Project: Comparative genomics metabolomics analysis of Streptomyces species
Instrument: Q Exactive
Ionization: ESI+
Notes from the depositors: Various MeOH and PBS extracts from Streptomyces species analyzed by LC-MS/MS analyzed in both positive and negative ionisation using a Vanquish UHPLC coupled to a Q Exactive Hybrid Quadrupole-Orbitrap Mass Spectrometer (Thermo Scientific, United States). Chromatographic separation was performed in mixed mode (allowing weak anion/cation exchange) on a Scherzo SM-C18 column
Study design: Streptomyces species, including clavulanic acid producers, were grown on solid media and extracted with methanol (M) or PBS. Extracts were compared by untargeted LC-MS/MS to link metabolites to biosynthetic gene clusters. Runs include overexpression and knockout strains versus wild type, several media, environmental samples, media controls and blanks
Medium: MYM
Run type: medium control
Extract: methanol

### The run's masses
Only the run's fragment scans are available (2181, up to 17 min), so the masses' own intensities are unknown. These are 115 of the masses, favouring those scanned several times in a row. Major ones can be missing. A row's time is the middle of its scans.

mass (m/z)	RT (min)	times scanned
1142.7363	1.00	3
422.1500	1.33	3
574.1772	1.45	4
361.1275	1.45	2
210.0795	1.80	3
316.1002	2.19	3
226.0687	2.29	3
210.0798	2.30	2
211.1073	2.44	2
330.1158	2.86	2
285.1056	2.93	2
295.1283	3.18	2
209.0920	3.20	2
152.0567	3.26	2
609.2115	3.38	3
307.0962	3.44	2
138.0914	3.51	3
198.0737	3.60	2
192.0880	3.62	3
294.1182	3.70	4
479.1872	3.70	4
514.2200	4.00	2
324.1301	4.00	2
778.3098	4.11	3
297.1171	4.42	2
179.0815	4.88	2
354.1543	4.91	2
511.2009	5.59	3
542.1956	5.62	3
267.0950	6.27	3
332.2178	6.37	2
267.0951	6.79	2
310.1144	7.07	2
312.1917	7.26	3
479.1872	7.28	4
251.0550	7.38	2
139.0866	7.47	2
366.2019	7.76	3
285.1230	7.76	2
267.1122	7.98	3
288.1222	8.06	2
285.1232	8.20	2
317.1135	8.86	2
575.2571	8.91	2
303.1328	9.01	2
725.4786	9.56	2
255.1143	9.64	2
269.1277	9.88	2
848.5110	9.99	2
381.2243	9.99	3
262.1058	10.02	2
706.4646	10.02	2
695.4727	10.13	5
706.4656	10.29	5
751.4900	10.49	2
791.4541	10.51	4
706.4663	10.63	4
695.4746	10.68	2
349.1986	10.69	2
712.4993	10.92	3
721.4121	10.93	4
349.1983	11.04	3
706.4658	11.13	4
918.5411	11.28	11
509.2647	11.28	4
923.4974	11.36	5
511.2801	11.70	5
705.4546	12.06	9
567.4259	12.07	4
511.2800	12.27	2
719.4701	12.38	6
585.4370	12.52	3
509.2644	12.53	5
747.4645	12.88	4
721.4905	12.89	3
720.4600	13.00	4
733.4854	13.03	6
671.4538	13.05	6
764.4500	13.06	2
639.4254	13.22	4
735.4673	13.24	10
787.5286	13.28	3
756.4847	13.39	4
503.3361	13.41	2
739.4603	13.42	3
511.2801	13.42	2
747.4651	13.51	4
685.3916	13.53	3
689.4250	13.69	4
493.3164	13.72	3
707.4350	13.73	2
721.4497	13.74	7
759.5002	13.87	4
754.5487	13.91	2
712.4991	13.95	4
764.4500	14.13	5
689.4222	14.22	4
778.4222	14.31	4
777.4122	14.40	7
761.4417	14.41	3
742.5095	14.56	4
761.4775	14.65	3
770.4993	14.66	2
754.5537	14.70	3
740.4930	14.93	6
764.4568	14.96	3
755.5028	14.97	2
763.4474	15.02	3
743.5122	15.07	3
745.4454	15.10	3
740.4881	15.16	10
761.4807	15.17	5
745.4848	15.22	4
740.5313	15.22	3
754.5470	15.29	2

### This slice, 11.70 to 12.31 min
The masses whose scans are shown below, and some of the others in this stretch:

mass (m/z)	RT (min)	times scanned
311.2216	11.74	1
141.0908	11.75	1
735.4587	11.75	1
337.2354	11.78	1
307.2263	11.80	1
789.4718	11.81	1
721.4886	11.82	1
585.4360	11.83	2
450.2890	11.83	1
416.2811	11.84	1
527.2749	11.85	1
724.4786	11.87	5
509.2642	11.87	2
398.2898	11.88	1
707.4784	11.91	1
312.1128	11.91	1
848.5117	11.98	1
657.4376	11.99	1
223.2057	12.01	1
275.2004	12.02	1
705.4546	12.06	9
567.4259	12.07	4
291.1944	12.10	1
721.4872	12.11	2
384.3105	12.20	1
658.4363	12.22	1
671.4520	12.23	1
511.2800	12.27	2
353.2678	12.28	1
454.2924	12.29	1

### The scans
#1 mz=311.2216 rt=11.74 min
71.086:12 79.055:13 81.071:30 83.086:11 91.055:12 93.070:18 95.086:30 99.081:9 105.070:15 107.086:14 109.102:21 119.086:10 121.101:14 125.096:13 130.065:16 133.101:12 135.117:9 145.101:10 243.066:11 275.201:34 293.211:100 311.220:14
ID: Ion formula C18H31O4+; adduct and structure open. Confidence 1.00.
Peaks:
- 71.086 C5H11+
- 79.055 C6H7+
- 81.071 C6H9+
- 83.086 C6H11+
- 91.055 C7H7+
- 93.070 C7H9+
- 95.086 C7H11+
- 99.081 C6H11O+
- 105.070 C8H9+
- 107.086 C8H11+
- 109.102 C8H13+
- 119.086 C9H11+
- 121.101 C9H13+
- 125.096 C8H13O+
- 133.101 C10H13+
- 135.117 C10H15+
- 145.101 C11H13+
- 275.201 C18H27O2+
- 293.211 C18H29O3+
- 311.220 C18H31O4+ (precursor)

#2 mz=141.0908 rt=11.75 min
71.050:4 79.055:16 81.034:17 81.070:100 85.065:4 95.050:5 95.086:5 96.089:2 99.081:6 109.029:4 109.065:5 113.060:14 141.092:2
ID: Ion C8H13O2+, likely [M+H]+ of C8H12O2; structure open. Confidence 0.71.
Peaks:
- 71.050 C4H7O+
- 79.055 C6H7+
- 81.034 C5H5O+
- 81.070 C6H9+
- 95.050 C6H7O+
- 95.086 C7H11+
- 99.081 C6H11O+
- 109.065 C7H9O+
- 113.060 C6H9O2+
- 141.092 C8H13O2+ (precursor)

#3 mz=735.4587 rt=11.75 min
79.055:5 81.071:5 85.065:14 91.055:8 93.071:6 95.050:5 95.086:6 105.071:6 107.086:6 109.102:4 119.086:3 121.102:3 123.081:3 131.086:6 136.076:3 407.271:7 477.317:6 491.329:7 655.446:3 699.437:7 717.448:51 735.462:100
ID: By mass alone: 136.076 C8H10NO+, 131.086 C10H11+, 123.081 C8H11O+, 121.102 C9H13+, 119.086 C9H11+, 109.102 C8H13+, 105.071 C8H9+, 95.050 C6H7O+, 85.065 C5H9O+, 81.071 C6H9+. No confident formula. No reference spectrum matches.

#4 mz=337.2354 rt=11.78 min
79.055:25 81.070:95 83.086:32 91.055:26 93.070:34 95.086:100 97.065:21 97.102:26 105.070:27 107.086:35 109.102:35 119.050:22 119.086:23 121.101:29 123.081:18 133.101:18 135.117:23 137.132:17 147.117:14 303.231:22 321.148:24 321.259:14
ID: By mass alone: 137.132 C10H17+, 135.117 C10H15+, 133.101 C10H13+, 123.081 C8H11O+, 121.101 C9H13+, 119.086 C9H11+, 109.102 C8H13+, 107.086 C8H11+, 105.070 C8H9+, 97.102 C7H13+, 97.065 C6H9O+, 95.086 C7H11+, 93.070 C7H9+, 91.055 C7H7+, 83.086 C6H11+, 81.070 C6H9+. Often a marker: 91.055 (benzyl or tropylium); isomers are possible. No confident formula. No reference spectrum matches.

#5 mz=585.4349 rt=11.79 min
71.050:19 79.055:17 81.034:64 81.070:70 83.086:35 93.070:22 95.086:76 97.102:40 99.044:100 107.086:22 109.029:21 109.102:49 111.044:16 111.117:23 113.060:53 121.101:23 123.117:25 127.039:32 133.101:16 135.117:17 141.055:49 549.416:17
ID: Precursor loses 2 H2O to 549.416. Tentative formulas, best first: C33H61O8+, score 0.54. Top candidate: [M+H]+ of C33H60O8. If C33H61O8+: fragments: 549.416 C33H57O6+, 141.055 C7H9O3+, 135.117 C10H15+, 133.101 C10H13+, 127.039 C6H7O3+, 123.117 C9H15+, 121.101 C9H13+, 113.060 C6H9O2+, 111.117 C8H15+, 111.044 C6H7O2+, 109.102 C8H13+, 109.029 C6H5O2+, 107.086 C8H11+, 99.044 C5H7O2+, 97.102 C7H13+, 95.086 C7H11+, 93.070 C7H9+, 83.086 C6H11+, 81.070 C6H9+, 81.034 C5H5O+, 79.055 C6H7+, 71.050 C4H7O+. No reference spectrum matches.

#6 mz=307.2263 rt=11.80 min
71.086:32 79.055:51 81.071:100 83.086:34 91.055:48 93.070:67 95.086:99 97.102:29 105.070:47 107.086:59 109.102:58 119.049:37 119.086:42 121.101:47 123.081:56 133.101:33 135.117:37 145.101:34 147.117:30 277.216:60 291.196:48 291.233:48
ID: Tentatively the lipid MG 16:3 (C19H32O4, [M+H-H2O]+). Confidence 0.56.
Peaks:
- 71.086 C5H11+
- 79.055 C6H7+
- 81.071 C6H9+
- 83.086 C6H11+
- 91.055 C7H7+
- 93.070 C7H9+
- 95.086 C7H11+
- 97.102 C7H13+
- 105.070 C8H9+
- 107.086 C8H11+
- 109.102 C8H13+
- 119.049 C8H7O+
- 119.086 C9H11+
- 121.101 C9H13+
- 123.081 C8H11O+
- 133.101 C10H13+
- 135.117 C10H15+
- 145.101 C11H13+
- 147.117 C11H15+
- 277.216 C18H29O2+
- 291.196 C18H27O3+

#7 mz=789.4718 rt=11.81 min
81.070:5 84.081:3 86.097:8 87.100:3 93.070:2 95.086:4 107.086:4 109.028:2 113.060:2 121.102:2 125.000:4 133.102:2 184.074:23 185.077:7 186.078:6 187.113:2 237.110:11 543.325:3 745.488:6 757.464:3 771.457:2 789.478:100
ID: By mass alone: 133.102 C10H13+, 121.102 C9H13+, 113.060 C6H9O2+, 109.028 C6H5O2+, 107.086 C8H11+, 95.086 C7H11+, 93.070 C7H9+, 86.097 C5H12N+, 84.081 C5H10N+, 81.070 C6H9+. No confident formula. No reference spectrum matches.

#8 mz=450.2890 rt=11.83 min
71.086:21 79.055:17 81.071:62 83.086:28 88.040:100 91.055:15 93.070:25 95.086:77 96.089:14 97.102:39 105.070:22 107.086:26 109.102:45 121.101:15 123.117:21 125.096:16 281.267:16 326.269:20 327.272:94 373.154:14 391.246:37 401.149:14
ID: By mass alone: 125.096 C8H13O+, 123.117 C9H15+, 121.101 C9H13+, 109.102 C8H13+, 107.086 C8H11+, 105.070 C8H9+, 97.102 C7H13+, 95.086 C7H11+, 93.070 C7H9+, 91.055 C7H7+, 88.040 C3H6NO2+, 83.086 C6H11+, 81.071 C6H9+. Often a marker: 91.055 (benzyl or tropylium); isomers are possible. Tentative formulas, best first: C22H44NO6S+, score 0.37. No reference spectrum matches.

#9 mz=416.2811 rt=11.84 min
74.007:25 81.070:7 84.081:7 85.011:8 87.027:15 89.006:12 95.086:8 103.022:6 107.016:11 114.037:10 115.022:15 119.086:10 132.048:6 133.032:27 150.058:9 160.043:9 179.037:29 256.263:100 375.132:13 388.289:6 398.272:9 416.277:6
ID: By mass alone: 119.086 C9H11+, 95.086 C7H11+, 84.081 C5H10N+, 81.070 C6H9+. No confident formula. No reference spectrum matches.

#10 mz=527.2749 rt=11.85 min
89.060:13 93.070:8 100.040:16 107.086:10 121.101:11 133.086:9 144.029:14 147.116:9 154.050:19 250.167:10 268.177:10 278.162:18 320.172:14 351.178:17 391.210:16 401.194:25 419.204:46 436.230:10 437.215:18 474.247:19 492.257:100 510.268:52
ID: Ion formula probably C29H39N2O7+.

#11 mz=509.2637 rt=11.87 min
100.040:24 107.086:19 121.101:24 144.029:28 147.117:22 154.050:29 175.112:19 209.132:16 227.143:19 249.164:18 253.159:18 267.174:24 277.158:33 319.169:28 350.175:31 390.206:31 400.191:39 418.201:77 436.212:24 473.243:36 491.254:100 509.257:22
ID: Ion C29H37N2O6+, likely [M+H]+ of C29H36N2O6; structure open. Confidence 0.86.
Peaks:
- 100.040 C4H6NO2+
- 107.086 C8H11+
- 121.101 C9H13+
- 144.029 C5H6NO4+
- 147.117 C11H15+
- 154.050 C7H8NO3+
- 175.112 C12H15O+
- 209.132 C16H17+
- 227.143 C16H19O+
- 249.164 C19H21+
- 253.159 C18H21O+
- 267.174 C19H23O+
- 277.158 C20H21O+
- 319.169 C22H23O2+
- 350.175 C22H24NO3+
- 390.206 C25H28NO3+
- 400.191 C26H26NO3+
- 418.201 C26H28NO4+
- 436.212 C26H30NO5+
- 473.243 C29H33N2O4+
- 491.254 C29H35N2O5+

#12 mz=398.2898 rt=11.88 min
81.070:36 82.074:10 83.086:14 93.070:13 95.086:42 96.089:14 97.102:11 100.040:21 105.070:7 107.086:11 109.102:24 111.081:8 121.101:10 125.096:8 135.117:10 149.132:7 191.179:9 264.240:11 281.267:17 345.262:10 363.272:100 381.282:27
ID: Ion formula probably C22H40NO5+. This scan alone may not settle the call.

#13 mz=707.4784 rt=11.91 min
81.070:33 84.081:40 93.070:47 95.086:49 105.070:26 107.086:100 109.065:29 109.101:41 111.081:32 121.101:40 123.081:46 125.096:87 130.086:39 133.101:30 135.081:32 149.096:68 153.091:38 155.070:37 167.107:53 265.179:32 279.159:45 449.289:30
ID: By mass alone: 155.070 C8H11O3+, 149.096 C10H13O+, 135.081 C9H11O+, 133.101 C10H13+, 130.086 C6H12NO2+, 125.096 C8H13O+, 123.081 C8H11O+, 121.101 C9H13+, 111.081 C7H11O+, 109.101 C8H13+, 109.065 C7H9O+, 107.086 C8H11+, 105.070 C8H9+, 95.086 C7H11+, 93.070 C7H9+, 84.081 C5H10N+, 81.070 C6H9+. Often a marker: 84.081 (lysine or pipecolate immonium); isomers are possible. Tentative formulas, best first: C46H63N2O4+, score 0.31. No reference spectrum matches.

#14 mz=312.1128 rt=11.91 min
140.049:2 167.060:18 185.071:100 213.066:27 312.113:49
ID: Ion C20H14N3O+, likely [M+H]+ of C20H13N3O; structure open. Confidence 0.99.
Peaks:
- 167.060 C11H7N2+
- 185.071 C11H9N2O+
- 312.113 C20H14N3O+ (precursor)
Structure candidates for C20H13N3O [M+H]+, most likely first:
- (1H-Indol-3-yl)(9H-pyrido[3,4-b]indol-1-yl)methanone, O=C(c1c[nH]c2ccccc12)c1nccc2c1[nH]c1ccccc12, p=16%
- Marinoquinoline F, O=C(c1c[nH]c2ccccc12)c1nc2ccccc2c2cc[nH]c12, p=10%
- not listed, p=74%

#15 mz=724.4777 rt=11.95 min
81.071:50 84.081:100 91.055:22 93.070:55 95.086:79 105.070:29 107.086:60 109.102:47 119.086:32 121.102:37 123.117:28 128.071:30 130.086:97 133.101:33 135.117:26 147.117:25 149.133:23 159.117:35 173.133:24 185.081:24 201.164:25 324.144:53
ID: Tentative formulas, best first: C43H66NO8+, score 0.61. Top candidate: [M+H]+ of C43H65NO8. If C43H66NO8+: fragment formulas: 324.144 C16H22NO6+, 201.164 C15H21+, 185.081 C9H13O4+, 173.133 C13H17+, 159.117 C12H15+, 149.133 C11H17+, 147.117 C11H15+, 135.117 C10H15+, 133.101 C10H13+, 130.086 C6H12NO2+, 128.071 C6H10NO2+, 123.117 C9H15+, 121.102 C9H13+, 119.086 C9H11+, 109.102 C8H13+, 107.086 C8H11+, 105.070 C8H9+, 95.086 C7H11+, 93.070 C7H9+, 91.055 C7H7+, 84.081 C5H10N+, 81.071 C6H9+. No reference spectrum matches.

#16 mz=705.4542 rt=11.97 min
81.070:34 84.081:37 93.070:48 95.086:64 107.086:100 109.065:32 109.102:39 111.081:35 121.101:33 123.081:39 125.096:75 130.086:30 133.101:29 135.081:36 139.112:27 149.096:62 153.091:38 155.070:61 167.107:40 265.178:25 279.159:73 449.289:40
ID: By mass alone: 155.070 C8H11O3+, 149.096 C10H13O+, 139.112 C9H15O+, 135.081 C9H11O+, 133.101 C10H13+, 130.086 C6H12NO2+, 125.096 C8H13O+, 123.081 C8H11O+, 121.101 C9H13+, 111.081 C7H11O+, 109.102 C8H13+, 109.065 C7H9O+, 107.086 C8H11+, 95.086 C7H11+, 93.070 C7H9+, 84.081 C5H10N+, 81.070 C6H9+. Often a marker: 84.081 (lysine or pipecolate immonium); isomers are possible. No confident formula. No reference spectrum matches.

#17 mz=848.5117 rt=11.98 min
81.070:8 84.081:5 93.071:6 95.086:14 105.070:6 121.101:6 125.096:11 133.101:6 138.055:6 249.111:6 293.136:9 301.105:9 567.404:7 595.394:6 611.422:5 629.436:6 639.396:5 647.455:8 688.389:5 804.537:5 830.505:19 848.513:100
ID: By mass alone: 138.055 C7H8NO2+, 133.101 C10H13+, 125.096 C8H13O+, 121.101 C9H13+, 105.070 C8H9+, 95.086 C7H11+, 93.071 C7H9+, 84.081 C5H10N+, 81.070 C6H9+. Often a marker: 84.081 (lysine or pipecolate immonium); isomers are possible. No confident formula. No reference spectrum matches.

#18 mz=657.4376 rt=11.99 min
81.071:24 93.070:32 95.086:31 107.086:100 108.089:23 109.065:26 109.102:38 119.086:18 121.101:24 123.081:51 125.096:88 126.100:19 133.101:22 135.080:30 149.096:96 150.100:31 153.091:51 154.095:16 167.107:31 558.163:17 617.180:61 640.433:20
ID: Tentatively C=CC=CCCC1OC2CCC3(C)OC4C(O)CC5(C)OC(CCC=C(C)C(C)=CC=O)C(C)CC5OC4CC3OC2CCC1(C)O or a related isomer (C39H60O8, [M+H]+). Confidence 0.51.
Peaks:
- 81.071 C6H9+
- 93.070 C7H9+
- 95.086 C7H11+
- 107.086 C8H11+
- 109.065 C7H9O+
- 109.102 C8H13+
- 119.086 C9H11+
- 121.101 C9H13+
- 123.081 C8H11O+
- 125.096 C8H13O+
- 133.101 C10H13+
- 135.080 C9H11O+
- 149.096 C10H13O+
- 153.091 C9H13O2+
- 167.107 C10H15O2+
- 640.433 C39H60O7+•
Structure candidates for C39H60O8 [M+H]+, most likely first:
- C=CC=CCCC1OC2CCC3(C)OC4C(O)CC5(C)OC(CCC=C(C)C(C)=CC=O)C(C)CC5OC4CC3OC2CCC1(C)O, p=17%
- C=CC=CCCC1CC(C)(O)CC2OC3CC4OC5CC(C)C(CCC=C(C)C(C)=CC=O)OC5(C)CC(O)C4OC3(C)CCC2O1, p=10%
- not listed, p=73%

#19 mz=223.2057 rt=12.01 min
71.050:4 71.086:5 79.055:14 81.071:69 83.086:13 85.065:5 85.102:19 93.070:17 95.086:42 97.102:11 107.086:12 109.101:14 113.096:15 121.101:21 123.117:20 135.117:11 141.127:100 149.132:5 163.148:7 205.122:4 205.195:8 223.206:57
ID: Ion formula C15H27O+; adduct and structure open. Confidence 1.00.
Peaks:
- 71.050 C4H7O+
- 71.086 C5H11+
- 79.055 C6H7+
- 81.071 C6H9+
- 83.086 C6H11+
- 85.065 C5H9O+
- 85.102 C6H13+
- 93.070 C7H9+
- 95.086 C7H11+
- 97.102 C7H13+
- 107.086 C8H11+
- 109.101 C8H13+
- 113.096 C7H13O+
- 121.101 C9H13+
- 123.117 C9H15+
- 135.117 C10H15+
- 141.127 C9H17O+
- 149.132 C11H17+
- 163.148 C12H19+
- 205.195 C15H25+
- 223.206 C15H27O+ (precursor)

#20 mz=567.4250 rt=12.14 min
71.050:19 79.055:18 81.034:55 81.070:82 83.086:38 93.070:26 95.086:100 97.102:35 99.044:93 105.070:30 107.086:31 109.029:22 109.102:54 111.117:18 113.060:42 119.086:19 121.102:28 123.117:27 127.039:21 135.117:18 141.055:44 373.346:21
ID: Tentative formulas, best first: C33H59O7+, score 0.89. Top candidate: [M+H]+ of C33H58O7. If C33H59O7+: assigned ions: 373.346 C26H45O+, 141.055 C7H9O3+, 135.117 C10H15+, 127.039 C6H7O3+, 123.117 C9H15+, 121.102 C9H13+, 119.086 C9H11+, 113.060 C6H9O2+, 111.117 C8H15+, 109.102 C8H13+, 109.029 C6H5O2+, 107.086 C8H11+, 105.070 C8H9+, 99.044 C5H7O2+, 97.102 C7H13+, 95.086 C7H11+, 93.070 C7H9+, 83.086 C6H11+, 81.070 C6H9+, 81.034 C5H5O+, 79.055 C6H7+, 71.050 C4H7O+. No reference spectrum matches.

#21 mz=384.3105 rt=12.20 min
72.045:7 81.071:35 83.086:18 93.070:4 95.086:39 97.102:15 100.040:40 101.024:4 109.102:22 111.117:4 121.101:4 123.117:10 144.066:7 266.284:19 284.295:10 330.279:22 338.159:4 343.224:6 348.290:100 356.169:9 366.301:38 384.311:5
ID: Ion formula C22H42NO4+; adduct and structure open. Confidence 0.99.
Peaks:
- 72.045 C3H6NO+
- 81.071 C6H9+
- 83.086 C6H11+
- 93.070 C7H9+
- 95.086 C7H11+
- 97.102 C7H13+
- 100.040 C4H6NO2+
- 101.024 C4H5O3+
- 109.102 C8H13+
- 111.117 C8H15+
- 123.117 C9H15+
- 144.066 C6H10NO3+
- 266.284 C18H36N+
- 284.295 C18H38NO+
- 330.279 C22H36NO+
- 348.290 C22H38NO2+
- 366.301 C22H40NO3+
- 384.311 C22H42NO4+ (precursor)

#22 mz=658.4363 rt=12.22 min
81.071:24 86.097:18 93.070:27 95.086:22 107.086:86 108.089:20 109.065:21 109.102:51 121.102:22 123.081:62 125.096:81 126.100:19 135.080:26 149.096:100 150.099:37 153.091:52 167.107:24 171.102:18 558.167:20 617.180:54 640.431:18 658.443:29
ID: By mass alone: 171.102 C9H15O3+, 167.107 C10H15O2+, 149.096 C10H13O+, 135.080 C9H11O+, 125.096 C8H13O+, 123.081 C8H11O+, 121.102 C9H13+, 109.102 C8H13+, 109.065 C7H9O+, 107.086 C8H11+, 95.086 C7H11+, 93.070 C7H9+, 81.071 C6H9+. Tentative formulas, best first: C31H64NO13+, score 0.46. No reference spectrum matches.

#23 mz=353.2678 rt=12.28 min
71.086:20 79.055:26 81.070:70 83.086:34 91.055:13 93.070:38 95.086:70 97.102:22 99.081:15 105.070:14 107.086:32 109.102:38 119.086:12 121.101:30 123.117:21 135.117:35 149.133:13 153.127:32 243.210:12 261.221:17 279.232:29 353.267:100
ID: Ion C21H37O4+, likely [M+H]+ of C21H36O4; structure open. Confidence 0.96.
Peaks:
- 71.086 C5H11+
- 79.055 C6H7+
- 81.070 C6H9+
- 83.086 C6H11+
- 91.055 C7H7+
- 93.070 C7H9+
- 95.086 C7H11+
- 97.102 C7H13+
- 99.081 C6H11O+
- 105.070 C8H9+
- 107.086 C8H11+
- 109.102 C8H13+
- 119.086 C9H11+
- 121.101 C9H13+
- 123.117 C9H15+
- 135.117 C10H15+
- 149.133 C11H17+
- 153.127 C10H17O+
- 243.210 C18H27+
- 261.221 C18H29O+
- 279.232 C18H31O2+
- 353.267 C21H37O4+ (precursor)

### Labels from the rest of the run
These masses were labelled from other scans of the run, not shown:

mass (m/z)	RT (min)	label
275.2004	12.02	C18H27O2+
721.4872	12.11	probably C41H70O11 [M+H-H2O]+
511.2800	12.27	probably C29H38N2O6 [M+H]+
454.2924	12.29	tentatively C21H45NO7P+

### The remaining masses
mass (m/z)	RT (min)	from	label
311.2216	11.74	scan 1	C18H31O4+
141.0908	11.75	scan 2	probably C8H12O2 [M+H]+
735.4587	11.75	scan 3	unknown
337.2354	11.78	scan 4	unknown
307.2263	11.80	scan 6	tentatively MG 16:3, C19H32O4 [M+H-H2O]+
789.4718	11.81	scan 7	unknown
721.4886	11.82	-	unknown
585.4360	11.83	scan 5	unknown
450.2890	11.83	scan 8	unknown
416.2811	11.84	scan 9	unknown
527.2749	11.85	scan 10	tentatively C29H39N2O7+
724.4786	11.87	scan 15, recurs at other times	unknown (perhaps background, or a peak's tail)
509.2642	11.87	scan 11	probably C29H36N2O6 [M+H]+
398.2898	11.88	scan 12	tentatively C22H40NO5+
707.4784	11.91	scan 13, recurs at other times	unknown (perhaps background, or a peak's tail)
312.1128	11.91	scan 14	probably C20H13N3O [M+H]+
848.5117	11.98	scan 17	unknown
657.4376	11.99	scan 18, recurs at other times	tentatively C=CC=CCCC1OC2CCC3(C)OC4C(O)CC5(C)OC(CCC=C(C)C(C)=CC=O)C(C)CC5OC4CC3OC2CCC1(C)O or an isomer, C39H60O8 [M+H]+ (perhaps background, or a peak's tail)
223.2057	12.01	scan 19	C15H27O+
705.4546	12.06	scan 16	unknown
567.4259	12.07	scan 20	unknown
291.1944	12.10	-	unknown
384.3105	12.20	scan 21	C22H42NO4+
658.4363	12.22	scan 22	unknown
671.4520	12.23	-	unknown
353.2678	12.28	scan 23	probably C21H36O4 [M+H]+